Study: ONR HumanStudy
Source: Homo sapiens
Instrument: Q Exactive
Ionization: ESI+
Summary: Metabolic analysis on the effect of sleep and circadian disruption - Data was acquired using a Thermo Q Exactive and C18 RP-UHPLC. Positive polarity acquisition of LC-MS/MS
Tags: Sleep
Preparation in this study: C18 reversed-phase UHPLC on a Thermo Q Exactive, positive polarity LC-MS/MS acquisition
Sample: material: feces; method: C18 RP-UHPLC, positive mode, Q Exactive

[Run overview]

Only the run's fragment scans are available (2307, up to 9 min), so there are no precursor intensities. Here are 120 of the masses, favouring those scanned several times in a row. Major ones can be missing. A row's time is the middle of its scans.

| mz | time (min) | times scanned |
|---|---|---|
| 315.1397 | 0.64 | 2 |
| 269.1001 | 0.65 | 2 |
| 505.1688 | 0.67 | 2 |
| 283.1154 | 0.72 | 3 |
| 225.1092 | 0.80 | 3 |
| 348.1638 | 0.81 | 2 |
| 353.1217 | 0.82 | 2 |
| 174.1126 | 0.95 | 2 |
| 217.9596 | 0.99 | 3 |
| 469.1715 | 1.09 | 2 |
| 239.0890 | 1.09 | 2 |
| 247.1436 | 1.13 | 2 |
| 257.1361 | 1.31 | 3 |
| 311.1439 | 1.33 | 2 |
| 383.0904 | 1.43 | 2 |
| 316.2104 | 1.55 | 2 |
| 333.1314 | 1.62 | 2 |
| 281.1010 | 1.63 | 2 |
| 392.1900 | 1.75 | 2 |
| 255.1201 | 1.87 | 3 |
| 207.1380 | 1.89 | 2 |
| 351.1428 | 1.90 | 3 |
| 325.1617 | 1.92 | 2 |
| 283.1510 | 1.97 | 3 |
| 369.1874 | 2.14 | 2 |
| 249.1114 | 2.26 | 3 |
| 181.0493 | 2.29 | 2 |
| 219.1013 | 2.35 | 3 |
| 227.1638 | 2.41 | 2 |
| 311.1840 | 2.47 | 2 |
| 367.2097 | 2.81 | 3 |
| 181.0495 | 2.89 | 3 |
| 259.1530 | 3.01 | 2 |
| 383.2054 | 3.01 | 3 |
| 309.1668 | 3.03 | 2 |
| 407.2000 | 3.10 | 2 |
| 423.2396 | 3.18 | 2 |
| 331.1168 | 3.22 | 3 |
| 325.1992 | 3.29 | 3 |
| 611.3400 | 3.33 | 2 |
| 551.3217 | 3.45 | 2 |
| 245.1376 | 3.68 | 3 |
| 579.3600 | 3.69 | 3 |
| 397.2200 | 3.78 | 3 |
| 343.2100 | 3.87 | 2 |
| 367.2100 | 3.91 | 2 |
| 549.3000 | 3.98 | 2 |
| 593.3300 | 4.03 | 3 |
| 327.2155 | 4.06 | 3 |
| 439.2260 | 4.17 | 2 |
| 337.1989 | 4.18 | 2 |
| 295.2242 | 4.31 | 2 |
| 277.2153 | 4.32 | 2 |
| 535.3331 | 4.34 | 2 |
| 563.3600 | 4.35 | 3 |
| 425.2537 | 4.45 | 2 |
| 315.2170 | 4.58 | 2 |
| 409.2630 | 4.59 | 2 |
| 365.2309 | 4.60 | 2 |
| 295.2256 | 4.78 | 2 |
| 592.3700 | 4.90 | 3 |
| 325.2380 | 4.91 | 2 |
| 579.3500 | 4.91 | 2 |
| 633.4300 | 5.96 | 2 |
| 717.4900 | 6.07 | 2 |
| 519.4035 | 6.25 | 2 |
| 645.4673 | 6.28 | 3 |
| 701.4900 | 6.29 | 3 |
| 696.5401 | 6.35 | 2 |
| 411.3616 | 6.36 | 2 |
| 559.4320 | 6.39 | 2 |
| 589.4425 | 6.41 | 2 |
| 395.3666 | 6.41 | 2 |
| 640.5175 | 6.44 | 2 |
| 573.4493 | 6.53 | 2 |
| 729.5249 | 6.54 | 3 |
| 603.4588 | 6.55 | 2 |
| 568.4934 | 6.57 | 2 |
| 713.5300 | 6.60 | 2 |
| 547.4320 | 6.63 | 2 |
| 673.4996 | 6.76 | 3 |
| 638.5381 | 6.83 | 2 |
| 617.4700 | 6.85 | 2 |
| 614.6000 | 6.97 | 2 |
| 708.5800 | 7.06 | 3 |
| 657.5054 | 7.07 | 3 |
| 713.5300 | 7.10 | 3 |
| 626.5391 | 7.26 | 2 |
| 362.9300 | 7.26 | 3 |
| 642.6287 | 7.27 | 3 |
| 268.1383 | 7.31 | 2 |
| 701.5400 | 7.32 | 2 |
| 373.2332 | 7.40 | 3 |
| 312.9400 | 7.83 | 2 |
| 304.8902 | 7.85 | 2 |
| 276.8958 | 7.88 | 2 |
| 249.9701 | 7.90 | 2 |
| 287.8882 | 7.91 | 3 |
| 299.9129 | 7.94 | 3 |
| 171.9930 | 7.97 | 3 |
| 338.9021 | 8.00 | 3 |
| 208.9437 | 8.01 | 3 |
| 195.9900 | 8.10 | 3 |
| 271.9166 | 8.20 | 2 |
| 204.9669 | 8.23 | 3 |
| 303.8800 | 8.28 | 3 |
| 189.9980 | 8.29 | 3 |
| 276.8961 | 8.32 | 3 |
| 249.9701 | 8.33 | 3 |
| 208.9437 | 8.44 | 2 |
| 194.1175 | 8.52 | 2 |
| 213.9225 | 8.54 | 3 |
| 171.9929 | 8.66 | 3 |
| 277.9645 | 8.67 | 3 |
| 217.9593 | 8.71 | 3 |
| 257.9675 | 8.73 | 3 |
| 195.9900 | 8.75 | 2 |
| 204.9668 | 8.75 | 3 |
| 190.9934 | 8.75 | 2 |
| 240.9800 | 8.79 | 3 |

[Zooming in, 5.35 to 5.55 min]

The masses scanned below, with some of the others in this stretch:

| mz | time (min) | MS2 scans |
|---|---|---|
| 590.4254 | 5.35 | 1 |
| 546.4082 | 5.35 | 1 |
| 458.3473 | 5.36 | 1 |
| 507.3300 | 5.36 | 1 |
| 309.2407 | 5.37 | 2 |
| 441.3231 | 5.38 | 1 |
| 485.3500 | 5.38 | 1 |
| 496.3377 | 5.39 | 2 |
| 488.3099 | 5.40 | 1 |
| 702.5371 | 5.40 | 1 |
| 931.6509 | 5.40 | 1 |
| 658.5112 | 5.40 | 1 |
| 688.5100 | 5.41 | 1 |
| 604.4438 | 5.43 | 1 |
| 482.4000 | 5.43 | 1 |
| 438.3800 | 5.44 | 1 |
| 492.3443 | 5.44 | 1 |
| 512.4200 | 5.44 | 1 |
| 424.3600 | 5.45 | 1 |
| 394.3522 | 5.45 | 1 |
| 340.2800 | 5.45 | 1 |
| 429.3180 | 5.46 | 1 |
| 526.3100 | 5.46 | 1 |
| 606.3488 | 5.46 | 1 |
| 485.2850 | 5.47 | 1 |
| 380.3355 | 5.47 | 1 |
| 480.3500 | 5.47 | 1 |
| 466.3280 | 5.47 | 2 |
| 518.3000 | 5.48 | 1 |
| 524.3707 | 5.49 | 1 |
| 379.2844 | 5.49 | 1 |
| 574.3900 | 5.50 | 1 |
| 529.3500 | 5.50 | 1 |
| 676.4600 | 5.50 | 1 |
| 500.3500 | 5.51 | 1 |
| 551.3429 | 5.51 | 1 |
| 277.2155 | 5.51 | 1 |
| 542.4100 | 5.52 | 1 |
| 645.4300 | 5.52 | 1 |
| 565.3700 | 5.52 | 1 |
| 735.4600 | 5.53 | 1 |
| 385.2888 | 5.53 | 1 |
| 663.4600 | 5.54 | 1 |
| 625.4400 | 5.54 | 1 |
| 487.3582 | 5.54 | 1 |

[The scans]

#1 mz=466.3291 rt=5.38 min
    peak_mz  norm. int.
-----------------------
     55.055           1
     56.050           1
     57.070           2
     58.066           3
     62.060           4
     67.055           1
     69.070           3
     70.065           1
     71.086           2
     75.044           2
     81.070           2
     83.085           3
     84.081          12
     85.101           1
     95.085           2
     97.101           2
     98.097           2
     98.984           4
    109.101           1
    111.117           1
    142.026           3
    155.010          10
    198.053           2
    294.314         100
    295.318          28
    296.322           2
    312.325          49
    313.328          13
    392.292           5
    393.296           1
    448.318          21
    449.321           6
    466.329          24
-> Composition C23H49NO6P+; not identified further. Estimated probability 1.00. Class: Glycerophospholipids.
Peak formulas, by exact mass:
- 62.060 C2H8NO+
- 84.081 C5H10N+
- 155.010 C3H8O5P+
- 294.314 C20H40N+ (C3H9O6P lost)
- 312.325 C20H42NO+ (C3H7O5P lost)
- 392.292 C20H43NO4P+ (C3H6O2 lost)
- 448.318 C23H47NO5P+ (H2O lost)
- 466.329 C23H49NO6P+ precursor

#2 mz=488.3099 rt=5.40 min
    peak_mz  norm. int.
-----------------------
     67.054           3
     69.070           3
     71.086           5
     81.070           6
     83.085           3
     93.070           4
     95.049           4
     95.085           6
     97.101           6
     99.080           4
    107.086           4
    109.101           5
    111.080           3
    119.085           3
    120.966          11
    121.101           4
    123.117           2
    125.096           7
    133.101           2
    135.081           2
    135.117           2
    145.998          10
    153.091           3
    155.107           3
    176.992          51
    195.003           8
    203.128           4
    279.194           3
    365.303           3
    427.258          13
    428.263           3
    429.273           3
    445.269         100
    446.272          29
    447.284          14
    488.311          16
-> A weak lead: LPE O-18:1, C23H48NO6P, [M+Na]+. Estimated probability 0.59.
Peak formulas, by exact mass:
- 71.086 C5H11+
- 81.070 C6H9+
- 95.049 C6H7O+
- 95.085 C7H11+
- 97.101 C7H13+
- 99.080 C6H11O+
- 109.101 C8H13+
- 145.998 C2H6NNaO3P+
- 176.992 C3H7NaO5P+
- 195.003 C3H9NaO6P+
- 427.258 C21H41NaO5P+ (C2H7NO lost)
- 445.269 C21H43NaO6P+ (C2H5N lost)
- 488.311 C23H48NNaO6P+ precursor

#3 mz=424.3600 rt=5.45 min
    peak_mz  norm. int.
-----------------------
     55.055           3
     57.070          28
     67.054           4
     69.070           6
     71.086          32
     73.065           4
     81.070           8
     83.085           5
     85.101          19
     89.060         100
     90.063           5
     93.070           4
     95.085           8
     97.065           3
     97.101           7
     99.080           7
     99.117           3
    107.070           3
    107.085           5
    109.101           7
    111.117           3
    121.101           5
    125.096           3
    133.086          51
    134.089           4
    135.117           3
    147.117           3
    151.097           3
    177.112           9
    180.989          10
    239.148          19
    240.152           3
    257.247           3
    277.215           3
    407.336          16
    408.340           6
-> Likely Laureth-5, CCCCCCCCCCCCOCCOCCOCCOCCOCCO or a close isomer (C22H46O6, [M+NH4]+). Estimated probability 0.74. Class: Organooxygen compounds.
Peak formulas, by exact mass:
- 57.070 C4H9+
- 69.070 C5H9+
- 71.086 C5H11+
- 73.065 C4H9O+
- 81.070 C6H9+
- 83.085 C6H11+
- 85.101 C6H13+
- 93.070 C7H9+
- 95.085 C7H11+
- 97.101 C7H13+
- 99.080 C6H11O+
- 107.085 C8H11+
- 109.101 C8H13+
- 239.148 C10H23O6+ (C12H27N lost)
- 407.336 C22H47O6+ (NH3 lost)

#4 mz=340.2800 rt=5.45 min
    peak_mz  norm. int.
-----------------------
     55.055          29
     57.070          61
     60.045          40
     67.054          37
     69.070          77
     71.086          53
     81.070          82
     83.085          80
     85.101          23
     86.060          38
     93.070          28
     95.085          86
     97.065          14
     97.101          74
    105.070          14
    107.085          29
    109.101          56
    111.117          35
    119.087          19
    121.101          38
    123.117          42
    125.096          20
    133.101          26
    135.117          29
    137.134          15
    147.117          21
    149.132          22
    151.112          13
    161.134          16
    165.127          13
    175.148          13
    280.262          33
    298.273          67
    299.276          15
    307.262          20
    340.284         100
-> Small ions: 149.132 C11H17+, 135.117 C10H15+, 133.101 C10H13+, 123.117 C9H15+, 111.117 C8H15+, 109.101 C8H13+, 107.085 C8H11+, 105.070 C8H9+, 97.101 C7H13+, 95.085 C7H11+, 93.070 C7H9+, 86.060 C4H8NO+, 85.101 C6H13+, 83.085 C6H11+, 81.070 C6H9+, 71.086 C5H11+, 69.070 C5H9+, 67.054 C5H7+, 60.045 C2H6NO+, 57.070 C4H9+, 55.055 C4H7+. No confident formula. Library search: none.

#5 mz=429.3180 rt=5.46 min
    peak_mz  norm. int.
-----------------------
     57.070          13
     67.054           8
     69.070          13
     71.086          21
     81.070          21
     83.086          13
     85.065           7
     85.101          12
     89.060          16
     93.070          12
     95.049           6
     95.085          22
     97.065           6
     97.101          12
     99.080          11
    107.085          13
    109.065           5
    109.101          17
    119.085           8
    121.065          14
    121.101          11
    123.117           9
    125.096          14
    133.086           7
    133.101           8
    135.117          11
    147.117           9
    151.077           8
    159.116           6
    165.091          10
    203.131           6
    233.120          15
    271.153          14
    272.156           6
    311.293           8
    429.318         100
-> Comes out with scan 3, and together they fit one molecule, C22H46O6, as [M+NH4]+ there and [M+Na]+ here. Tentatively Laureth-5, CCCCCCCCCCCCOCCOCCOCCOCCOCCO or a related isomer (C22H46O6, [M+Na]+). Another ion of the same compound would help confirm this. Estimated probability 0.53.
Peak formulas, by exact mass:
- 57.070 C4H9+
- 67.054 C5H7+
- 69.070 C5H9+
- 71.086 C5H11+
- 81.070 C6H9+
- 83.086 C6H11+
- 85.065 C5H9O+
- 85.101 C6H13+
- 93.070 C7H9+
- 95.049 C6H7O+
- 95.085 C7H11+
- 97.065 C6H9O+
- 97.101 C7H13+
- 99.080 C6H11O+
- 107.085 C8H11+
- 109.065 C7H9O+
- 109.101 C8H13+
- 119.085 C9H11+
- 121.065 C8H9O+
- 123.117 C9H15+
- 133.101 C10H13+
- 135.117 C10H15+
- 147.117 C11H15+
- 159.116 C12H15+
- 165.091 C10H13O2+
- 271.153 C12H24NaO5+ (C10H22O lost)
- 311.293 C20H39O2+
- 429.318 C22H46NaO6+ precursor

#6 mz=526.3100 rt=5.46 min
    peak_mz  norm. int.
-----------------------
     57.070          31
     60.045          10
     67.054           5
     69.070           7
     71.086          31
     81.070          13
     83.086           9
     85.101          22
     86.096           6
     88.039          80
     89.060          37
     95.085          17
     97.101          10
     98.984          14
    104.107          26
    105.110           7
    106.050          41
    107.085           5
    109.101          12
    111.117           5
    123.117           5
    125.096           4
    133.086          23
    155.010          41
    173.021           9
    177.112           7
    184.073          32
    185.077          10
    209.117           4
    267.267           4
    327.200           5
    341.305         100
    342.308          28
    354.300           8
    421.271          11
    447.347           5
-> A weak lead: LPS 18:0, C24H48NO9P, [M+H]+. This scan alone may not settle the call. Estimated probability 0.77.
Peak formulas, by exact mass:
- 57.070 C4H9+
- 60.045 C2H6NO+
- 67.054 C5H7+
- 69.070 C5H9+
- 71.086 C5H11+
- 81.070 C6H9+
- 83.086 C6H11+
- 85.101 C6H13+
- 86.096 C5H12N+
- 88.039 C3H6NO2+
- 89.060 C4H9O2+
- 95.085 C7H11+
- 97.101 C7H13+
- 98.984 H4O4P+
- 104.107 C5H14NO+
- 106.050 C3H8NO3+
- 107.085 C8H11+
- 109.101 C8H13+
- 111.117 C8H15+
- 123.117 C9H15+
- 133.086 C6H13O3+
- 155.010 C3H8O5P+
- 173.021 C3H10O6P+
- 177.112 C8H17O4+
- 184.073 C5H15NO4P+
- 209.117 C12H17O3+
- 341.305 C21H41O3+ (C3H8NO6P lost)
- 354.300 C21H40NO3+ (C3H9O6P lost)
- 421.271 C21H42O6P+ (C3H7NO3 lost)

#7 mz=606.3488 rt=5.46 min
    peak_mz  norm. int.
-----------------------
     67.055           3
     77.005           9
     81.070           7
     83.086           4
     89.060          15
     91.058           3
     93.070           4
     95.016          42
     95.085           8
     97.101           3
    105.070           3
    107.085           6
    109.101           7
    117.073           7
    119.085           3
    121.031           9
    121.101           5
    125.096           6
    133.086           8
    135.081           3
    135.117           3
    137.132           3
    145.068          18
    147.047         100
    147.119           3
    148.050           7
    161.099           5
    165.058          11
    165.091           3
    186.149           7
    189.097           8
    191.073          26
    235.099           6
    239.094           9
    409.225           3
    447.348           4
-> Small ions: 109.101 C8H13+, 107.085 C8H11+, 95.085 C7H11+, 89.060 C4H9O2+, 81.070 C6H9+. Often a marker: 89.060 (polyethylene glycol unit); isomers are possible. No confident formula. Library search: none.

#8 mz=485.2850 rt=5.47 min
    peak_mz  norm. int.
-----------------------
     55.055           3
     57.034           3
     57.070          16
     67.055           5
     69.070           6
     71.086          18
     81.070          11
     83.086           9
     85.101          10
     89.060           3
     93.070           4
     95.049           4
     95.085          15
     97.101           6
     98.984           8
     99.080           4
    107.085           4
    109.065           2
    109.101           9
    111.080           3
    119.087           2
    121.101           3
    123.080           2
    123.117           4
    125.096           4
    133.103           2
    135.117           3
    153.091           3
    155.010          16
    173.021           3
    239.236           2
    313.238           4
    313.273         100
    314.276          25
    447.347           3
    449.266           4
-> A weak lead: LPG 16:0, C22H45O9P, [M+H]+. Estimated probability 0.65.
Peak formulas, by exact mass:
- 57.070 C4H9+
- 67.055 C5H7+
- 69.070 C5H9+
- 71.086 C5H11+
- 81.070 C6H9+
- 83.086 C6H11+
- 85.101 C6H13+
- 95.085 C7H11+
- 97.101 C7H13+
- 98.984 H4O4P+
- 107.085 C8H11+
- 109.101 C8H13+
- 123.117 C9H15+
- 155.010 C3H8O5P+
- 313.238 C18H33O4+
- 313.273 C19H37O3+ (C3H9O6P lost)
- 449.266 C22H42O7P+ (2 H2O lost)

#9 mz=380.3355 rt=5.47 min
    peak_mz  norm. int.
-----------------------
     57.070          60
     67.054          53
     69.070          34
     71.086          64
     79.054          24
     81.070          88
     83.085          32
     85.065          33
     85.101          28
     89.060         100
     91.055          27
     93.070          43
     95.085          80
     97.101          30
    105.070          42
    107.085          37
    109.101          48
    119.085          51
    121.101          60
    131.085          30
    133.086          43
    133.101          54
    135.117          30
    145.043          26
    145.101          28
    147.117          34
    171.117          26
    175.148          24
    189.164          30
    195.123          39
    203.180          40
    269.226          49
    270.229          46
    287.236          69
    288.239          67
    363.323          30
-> Likely 3,6,9,12-Tetraoxatetracosan-1-ol, CCCCCCCCCCCCOCCOCCOCCOCCO or a close isomer (C20H42O5, [M+NH4]+). Estimated probability 0.77. Class: Organooxygen compounds. This scan alone may not settle the call.
Peak formulas, by exact mass:
- 57.070 C4H9+
- 67.054 C5H7+
- 69.070 C5H9+
- 71.086 C5H11+
- 79.054 C6H7+
- 81.070 C6H9+
- 83.085 C6H11+
- 85.065 C5H9O+
- 85.101 C6H13+
- 91.055 C7H7+
- 93.070 C7H9+
- 95.085 C7H11+
- 97.101 C7H13+
- 105.070 C8H9+
- 107.085 C8H11+
- 109.101 C8H13+
- 119.085 C9H11+
- 131.085 C10H11+
- 133.101 C10H13+
- 135.117 C10H15+
- 145.101 C11H13+
- 147.117 C11H15+
- 175.148 C13H19+
- 189.164 C14H21+
- 195.123 C8H19O5+ (C12H27N lost)
- 203.180 C15H23+

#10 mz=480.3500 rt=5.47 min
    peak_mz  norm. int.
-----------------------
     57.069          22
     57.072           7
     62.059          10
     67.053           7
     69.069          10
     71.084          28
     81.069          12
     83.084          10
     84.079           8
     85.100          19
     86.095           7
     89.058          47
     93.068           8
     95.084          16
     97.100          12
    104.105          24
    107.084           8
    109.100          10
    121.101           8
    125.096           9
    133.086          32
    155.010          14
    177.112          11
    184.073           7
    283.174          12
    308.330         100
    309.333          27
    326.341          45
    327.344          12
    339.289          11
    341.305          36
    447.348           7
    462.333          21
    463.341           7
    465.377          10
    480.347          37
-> Small ions: 86.095 C5H12N+, 85.100 C6H13+, 84.079 C5H10N+, 83.084 C6H11+, 71.084 C5H11+, 69.069 C5H9+, 62.059 C2H8NO+, 57.069 C4H9+. No confident formula. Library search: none.

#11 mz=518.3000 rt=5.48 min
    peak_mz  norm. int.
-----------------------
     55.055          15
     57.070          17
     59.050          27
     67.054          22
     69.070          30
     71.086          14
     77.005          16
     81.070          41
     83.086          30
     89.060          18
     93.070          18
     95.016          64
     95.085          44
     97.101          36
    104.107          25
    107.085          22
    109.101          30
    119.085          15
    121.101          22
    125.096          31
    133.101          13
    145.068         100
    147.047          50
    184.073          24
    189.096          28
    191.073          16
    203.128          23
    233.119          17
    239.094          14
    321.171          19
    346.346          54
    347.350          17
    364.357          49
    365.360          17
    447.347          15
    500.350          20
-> Small ions: 133.101 C10H13+, 119.085 C9H11+, 109.101 C8H13+, 107.085 C8H11+, 104.107 C5H14NO+, 97.101 C7H13+, 95.085 C7H11+, 93.070 C7H9+, 89.060 C4H9O2+, 83.086 C6H11+, 81.070 C6H9+, 71.086 C5H11+, 69.070 C5H9+, 67.054 C5H7+, 59.050 C3H7O+, 57.070 C4H9+, 55.055 C4H7+. Often a marker: 104.107 (choline), 89.060 (polyethylene glycol unit); isomers are possible. No confident formula. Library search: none.

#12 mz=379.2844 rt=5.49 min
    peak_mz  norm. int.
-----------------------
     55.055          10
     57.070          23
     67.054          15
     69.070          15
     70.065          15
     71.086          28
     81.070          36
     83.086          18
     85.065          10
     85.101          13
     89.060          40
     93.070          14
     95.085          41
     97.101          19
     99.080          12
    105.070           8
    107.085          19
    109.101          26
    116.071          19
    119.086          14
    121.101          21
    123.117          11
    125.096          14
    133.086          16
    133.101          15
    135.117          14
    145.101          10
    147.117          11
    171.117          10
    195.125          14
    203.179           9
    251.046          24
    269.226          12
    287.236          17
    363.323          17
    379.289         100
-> Small ions: 171.117 C13H15+, 147.117 C11H15+, 145.101 C11H13+, 135.117 C10H15+, 133.101 C10H13+, 123.117 C9H15+, 119.086 C9H11+, 116.071 C5H10NO2+, 109.101 C8H13+, 107.085 C8H11+, 105.070 C8H9+, 97.101 C7H13+, 95.085 C7H11+, 93.070 C7H9+, 89.060 C4H9O2+, 85.101 C6H13+, 83.086 C6H11+, 81.070 C6H9+, 71.086 C5H11+, 70.065 C4H8N+, 69.070 C5H9+, 67.054 C5H7+, 57.070 C4H9+, 55.055 C4H7+. Often a marker: 89.060 (polyethylene glycol unit), 70.065 (proline immonium); isomers are possible. No confident formula. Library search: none.

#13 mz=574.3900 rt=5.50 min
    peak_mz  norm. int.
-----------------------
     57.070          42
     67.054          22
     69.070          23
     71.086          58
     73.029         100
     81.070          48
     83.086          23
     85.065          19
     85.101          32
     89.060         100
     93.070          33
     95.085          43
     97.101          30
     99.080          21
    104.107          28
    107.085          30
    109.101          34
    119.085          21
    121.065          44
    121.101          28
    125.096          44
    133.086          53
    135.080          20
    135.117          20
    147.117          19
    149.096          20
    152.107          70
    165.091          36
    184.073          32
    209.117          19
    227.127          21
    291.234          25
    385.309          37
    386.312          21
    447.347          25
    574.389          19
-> Small ions: 147.117 C11H15+, 135.117 C10H15+, 119.085 C9H11+, 109.101 C8H13+, 107.085 C8H11+, 104.107 C5H14NO+, 97.101 C7H13+, 95.085 C7H11+, 93.070 C7H9+, 89.060 C4H9O2+, 85.101 C6H13+, 83.086 C6H11+, 81.070 C6H9+, 73.029 C3H5O2+, 71.086 C5H11+, 69.070 C5H9+, 67.054 C5H7+, 57.070 C4H9+. Often a marker: 104.107 (choline), 89.060 (polyethylene glycol unit); isomers are possible. No confident formula. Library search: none.

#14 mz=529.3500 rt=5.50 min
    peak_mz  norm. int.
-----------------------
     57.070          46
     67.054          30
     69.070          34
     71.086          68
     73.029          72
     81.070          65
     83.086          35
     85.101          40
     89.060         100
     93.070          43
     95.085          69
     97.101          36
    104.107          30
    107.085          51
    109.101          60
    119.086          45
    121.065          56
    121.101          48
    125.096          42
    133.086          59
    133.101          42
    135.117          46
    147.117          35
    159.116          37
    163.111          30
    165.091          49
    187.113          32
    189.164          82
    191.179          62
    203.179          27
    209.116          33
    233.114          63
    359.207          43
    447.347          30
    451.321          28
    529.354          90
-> Ion C30H50NaO6+, likely [M+Na]+ of C30H50O6; structure open. This scan alone may not settle the call. Estimated probability 0.72.
Peak formulas, by exact mass:
- 57.070 C4H9+
- 67.054 C5H7+
- 69.070 C5H9+
- 71.086 C5H11+
- 73.029 C3H5O2+
- 81.070 C6H9+
- 83.086 C6H11+
- 85.101 C6H13+
- 93.070 C7H9+
- 95.085 C7H11+
- 97.101 C7H13+
- 107.085 C8H11+
- 109.101 C8H13+
- 119.086 C9H11+
- 121.065 C8H9O+
- 133.101 C10H13+
- 135.117 C10H15+
- 147.117 C11H15+
- 159.116 C12H15+
- 163.111 C11H15O+
- 165.091 C10H13O2+
- 187.113 C13H15O+
- 189.164 C14H21+
- 191.179 C14H23+
- 203.179 C15H23+
- 233.114 C12H18NaO3+
- 529.354 C30H50NaO6+ precursor

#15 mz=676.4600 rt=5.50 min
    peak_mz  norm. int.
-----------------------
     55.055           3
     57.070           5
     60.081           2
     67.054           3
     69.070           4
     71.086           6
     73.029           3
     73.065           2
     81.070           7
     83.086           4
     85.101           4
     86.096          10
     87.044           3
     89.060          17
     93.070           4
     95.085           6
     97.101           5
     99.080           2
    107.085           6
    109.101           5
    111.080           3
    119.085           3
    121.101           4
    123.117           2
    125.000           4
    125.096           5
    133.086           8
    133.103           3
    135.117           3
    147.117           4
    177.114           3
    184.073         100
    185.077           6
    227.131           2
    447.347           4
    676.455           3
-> Small ions: 109.101 C8H13+, 107.085 C8H11+, 97.101 C7H13+, 95.085 C7H11+, 89.060 C4H9O2+, 86.096 C5H12N+, 81.070 C6H9+, 71.086 C5H11+, 57.070 C4H9+. Often a marker: 89.060 (polyethylene glycol unit); isomers are possible. No confident formula. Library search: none.

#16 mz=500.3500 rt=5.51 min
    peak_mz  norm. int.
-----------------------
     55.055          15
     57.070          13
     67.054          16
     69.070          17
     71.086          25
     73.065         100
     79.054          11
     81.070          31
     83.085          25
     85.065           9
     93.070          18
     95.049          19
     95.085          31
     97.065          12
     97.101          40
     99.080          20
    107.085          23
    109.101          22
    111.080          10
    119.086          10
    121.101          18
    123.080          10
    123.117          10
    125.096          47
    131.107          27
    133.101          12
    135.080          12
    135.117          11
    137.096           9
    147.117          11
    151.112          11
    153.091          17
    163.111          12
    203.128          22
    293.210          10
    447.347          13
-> Small ions: 147.117 C11H15+, 135.117 C10H15+, 133.101 C10H13+, 123.117 C9H15+, 119.086 C9H11+, 109.101 C8H13+, 107.085 C8H11+, 97.101 C7H13+, 95.085 C7H11+, 93.070 C7H9+, 83.085 C6H11+, 81.070 C6H9+, 79.054 C6H7+, 71.086 C5H11+, 69.070 C5H9+, 67.054 C5H7+, 57.070 C4H9+, 55.055 C4H7+. Tentative formulas, best first: C34H46NO2+ 0.18. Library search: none.

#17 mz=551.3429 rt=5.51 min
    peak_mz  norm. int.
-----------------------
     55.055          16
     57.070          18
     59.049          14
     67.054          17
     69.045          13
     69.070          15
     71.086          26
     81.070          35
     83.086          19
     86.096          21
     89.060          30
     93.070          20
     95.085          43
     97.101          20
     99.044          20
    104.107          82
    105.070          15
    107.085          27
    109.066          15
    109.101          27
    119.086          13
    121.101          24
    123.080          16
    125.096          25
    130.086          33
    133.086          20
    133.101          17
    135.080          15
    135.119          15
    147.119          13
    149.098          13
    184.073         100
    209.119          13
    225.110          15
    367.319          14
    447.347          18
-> Small ions: 133.101 C10H13+, 119.086 C9H11+, 109.101 C8H13+, 109.066 C7H9O+, 107.085 C8H11+, 105.070 C8H9+, 104.107 C5H14NO+, 97.101 C7H13+, 95.085 C7H11+, 93.070 C7H9+, 89.060 C4H9O2+, 86.096 C5H12N+, 83.086 C6H11+, 81.070 C6H9+, 71.086 C5H11+, 69.070 C5H9+, 69.045 C3H5N2+, 67.054 C5H7+, 59.049 C3H7O+, 57.070 C4H9+, 55.055 C4H7+. Often a marker: 104.107 (choline), 89.060 (polyethylene glycol unit); isomers are possible. No confident formula. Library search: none.

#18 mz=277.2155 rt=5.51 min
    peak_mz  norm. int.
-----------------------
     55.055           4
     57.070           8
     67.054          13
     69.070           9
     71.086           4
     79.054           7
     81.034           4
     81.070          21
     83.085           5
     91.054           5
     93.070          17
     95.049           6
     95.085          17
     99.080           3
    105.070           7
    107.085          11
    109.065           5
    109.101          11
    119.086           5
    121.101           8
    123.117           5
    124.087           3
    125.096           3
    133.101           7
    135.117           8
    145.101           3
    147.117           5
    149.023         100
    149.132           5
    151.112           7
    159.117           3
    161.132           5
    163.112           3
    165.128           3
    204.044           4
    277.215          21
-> Composition C18H29O2+; not identified further. May be an in-source fragment.

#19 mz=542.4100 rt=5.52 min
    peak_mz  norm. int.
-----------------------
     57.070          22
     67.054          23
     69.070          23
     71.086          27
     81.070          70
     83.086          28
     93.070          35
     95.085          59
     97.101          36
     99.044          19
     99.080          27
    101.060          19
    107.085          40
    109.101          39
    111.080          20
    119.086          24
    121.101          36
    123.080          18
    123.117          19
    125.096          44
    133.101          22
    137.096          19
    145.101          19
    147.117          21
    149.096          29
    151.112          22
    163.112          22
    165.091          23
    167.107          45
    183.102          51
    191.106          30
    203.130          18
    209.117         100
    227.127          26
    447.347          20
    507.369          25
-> Small ions: 147.117 C11H15+, 145.101 C11H13+, 133.101 C10H13+, 123.117 C9H15+, 119.086 C9H11+, 109.101 C8H13+, 107.085 C8H11+, 97.101 C7H13+, 95.085 C7H11+, 93.070 C7H9+, 83.086 C6H11+, 81.070 C6H9+, 71.086 C5H11+, 69.070 C5H9+, 67.054 C5H7+, 57.070 C4H9+. No confident formula. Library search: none.

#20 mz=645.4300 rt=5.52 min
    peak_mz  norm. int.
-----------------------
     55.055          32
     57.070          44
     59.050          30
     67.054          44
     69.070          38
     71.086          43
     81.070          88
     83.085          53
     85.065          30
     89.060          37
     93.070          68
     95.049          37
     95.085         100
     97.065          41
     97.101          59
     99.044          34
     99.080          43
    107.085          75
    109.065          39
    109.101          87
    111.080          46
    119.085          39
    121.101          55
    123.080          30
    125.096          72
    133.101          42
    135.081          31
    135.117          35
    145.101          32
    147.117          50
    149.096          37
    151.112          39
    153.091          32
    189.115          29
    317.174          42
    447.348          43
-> Small ions: 147.117 C11H15+, 145.101 C11H13+, 135.117 C10H15+, 133.101 C10H13+, 119.085 C9H11+, 109.101 C8H13+, 107.085 C8H11+, 97.101 C7H13+, 95.085 C7H11+, 93.070 C7H9+, 89.060 C4H9O2+, 83.085 C6H11+, 81.070 C6H9+, 71.086 C5H11+, 69.070 C5H9+, 67.054 C5H7+, 59.050 C3H7O+, 57.070 C4H9+, 55.055 C4H7+. Often a marker: 89.060 (polyethylene glycol unit); isomers are possible. No confident formula. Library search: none.

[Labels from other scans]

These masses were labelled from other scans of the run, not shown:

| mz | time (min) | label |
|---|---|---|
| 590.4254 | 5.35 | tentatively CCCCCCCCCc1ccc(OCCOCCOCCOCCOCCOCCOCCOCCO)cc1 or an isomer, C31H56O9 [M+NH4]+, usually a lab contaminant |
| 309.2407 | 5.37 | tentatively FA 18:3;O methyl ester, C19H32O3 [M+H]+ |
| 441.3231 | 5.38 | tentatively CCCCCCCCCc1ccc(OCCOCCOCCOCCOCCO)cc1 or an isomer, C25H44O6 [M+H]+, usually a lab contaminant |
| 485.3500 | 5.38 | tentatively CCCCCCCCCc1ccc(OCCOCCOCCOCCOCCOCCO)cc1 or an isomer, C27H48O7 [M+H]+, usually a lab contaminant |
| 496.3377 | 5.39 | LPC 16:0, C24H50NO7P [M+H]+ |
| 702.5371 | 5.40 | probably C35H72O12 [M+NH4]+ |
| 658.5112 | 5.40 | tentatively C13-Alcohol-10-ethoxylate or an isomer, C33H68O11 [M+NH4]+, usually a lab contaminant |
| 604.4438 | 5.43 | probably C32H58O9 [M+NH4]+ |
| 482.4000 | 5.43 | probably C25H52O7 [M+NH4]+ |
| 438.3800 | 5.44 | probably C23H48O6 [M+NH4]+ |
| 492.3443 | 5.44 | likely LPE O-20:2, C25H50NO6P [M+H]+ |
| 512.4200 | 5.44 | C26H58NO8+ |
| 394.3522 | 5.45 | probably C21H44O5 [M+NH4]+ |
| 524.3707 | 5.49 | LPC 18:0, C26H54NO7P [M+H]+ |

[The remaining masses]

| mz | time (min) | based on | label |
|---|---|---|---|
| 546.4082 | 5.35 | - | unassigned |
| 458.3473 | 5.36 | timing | probably [M+NH4]+ of the molecule that gives 441.3231 (tentatively CCCCCCCCCc1ccc(OCCOCCOCCOCCOCCO)cc1 or an isomer), usually a lab contaminant |
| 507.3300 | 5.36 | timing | probably [M+Na]+ of the molecule that gives 485.3500 (tentatively CCCCCCCCCc1ccc(OCCOCCOCCOCCOCCOCCO)cc1 or an isomer), usually a lab contaminant |
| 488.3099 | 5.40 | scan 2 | tentatively LPE O-18:1, C23H48NO6P [M+Na]+ |
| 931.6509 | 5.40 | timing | probably [2M+H]+ of the molecule that gives 488.3099 (tentatively LPE O-18:1) |
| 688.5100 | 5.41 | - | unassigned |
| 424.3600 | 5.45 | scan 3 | likely Laureth-5 or an isomer, C22H46O6 [M+NH4]+, usually a lab contaminant |
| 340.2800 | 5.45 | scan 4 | unassigned |
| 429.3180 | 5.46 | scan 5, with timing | probably [M+Na]+ of the molecule that gives 424.3600 (likely Laureth-5 or an isomer), usually a lab contaminant |
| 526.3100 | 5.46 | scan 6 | tentatively LPS 18:0, C24H48NO9P [M+H]+ |
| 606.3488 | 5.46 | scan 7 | unassigned |
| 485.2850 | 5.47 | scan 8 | tentatively LPG 16:0, C22H45O9P [M+H]+ |
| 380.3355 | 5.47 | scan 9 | likely 3,6,9,12-Tetraoxatetracosan-1-ol or an isomer, C20H42O5 [M+NH4]+, usually a lab contaminant |
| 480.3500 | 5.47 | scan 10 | unassigned |
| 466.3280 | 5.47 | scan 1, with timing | probably [M+H]+ of the molecule that gives 488.3099 (tentatively LPE O-18:1) |
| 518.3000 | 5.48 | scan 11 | unassigned |
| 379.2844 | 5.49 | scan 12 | unassigned |
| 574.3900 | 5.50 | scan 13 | unassigned |
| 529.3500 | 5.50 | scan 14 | probably C30H50O6 [M+Na]+ |
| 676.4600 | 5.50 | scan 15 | unassigned |
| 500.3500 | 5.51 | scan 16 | unassigned |
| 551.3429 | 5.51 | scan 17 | unassigned |
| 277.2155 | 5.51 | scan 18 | probably C18H29O2+ |
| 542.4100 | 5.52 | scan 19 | unassigned |
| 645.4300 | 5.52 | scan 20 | unassigned |
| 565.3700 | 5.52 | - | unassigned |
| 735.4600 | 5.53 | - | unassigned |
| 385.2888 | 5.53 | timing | probably [M+Na]+ of the molecule that gives 380.3355 (likely 3,6,9,12-Tetraoxatetracosan-1-ol or an isomer), usually a lab contaminant |
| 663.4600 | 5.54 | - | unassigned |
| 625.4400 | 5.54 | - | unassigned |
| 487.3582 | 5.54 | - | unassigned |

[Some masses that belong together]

- At 5.38 min, 2 masses probably come from one molecule, tentatively CCCCCCCCCc1ccc(OCCOCCOCCOCCOCCO)cc1 or an isomer (C25H44O6), usually a lab contaminant: 441.3231 [M+H]+ and 458.3473 [M+NH4]+.
- At 5.38 min, 2 masses probably come from one molecule, tentatively CCCCCCCCCc1ccc(OCCOCCOCCOCCOCCOCCO)cc1 or an isomer (C27H48O7), usually a lab contaminant: 485.3500 [M+H]+ and 507.3300 [M+Na]+.
- At 5.40 min, 3 masses probably come from one molecule, tentatively LPE O-18:1 (C23H48NO6P): 488.3099 [M+Na]+, 466.3280 [M+H]+ and 931.6509 [2M+H]+.
- At 5.45 min, 2 masses probably come from one molecule, likely Laureth-5 or an isomer (C22H46O6), usually a lab contaminant: 424.3600 [M+NH4]+ and 429.3180 [M+Na]+.
- At 5.47 min, 2 masses probably come from one molecule, likely 3,6,9,12-Tetraoxatetracosan-1-ol or an isomer (C20H42O5), usually a lab contaminant: 380.3355 [M+NH4]+ and 385.2888 [M+Na]+.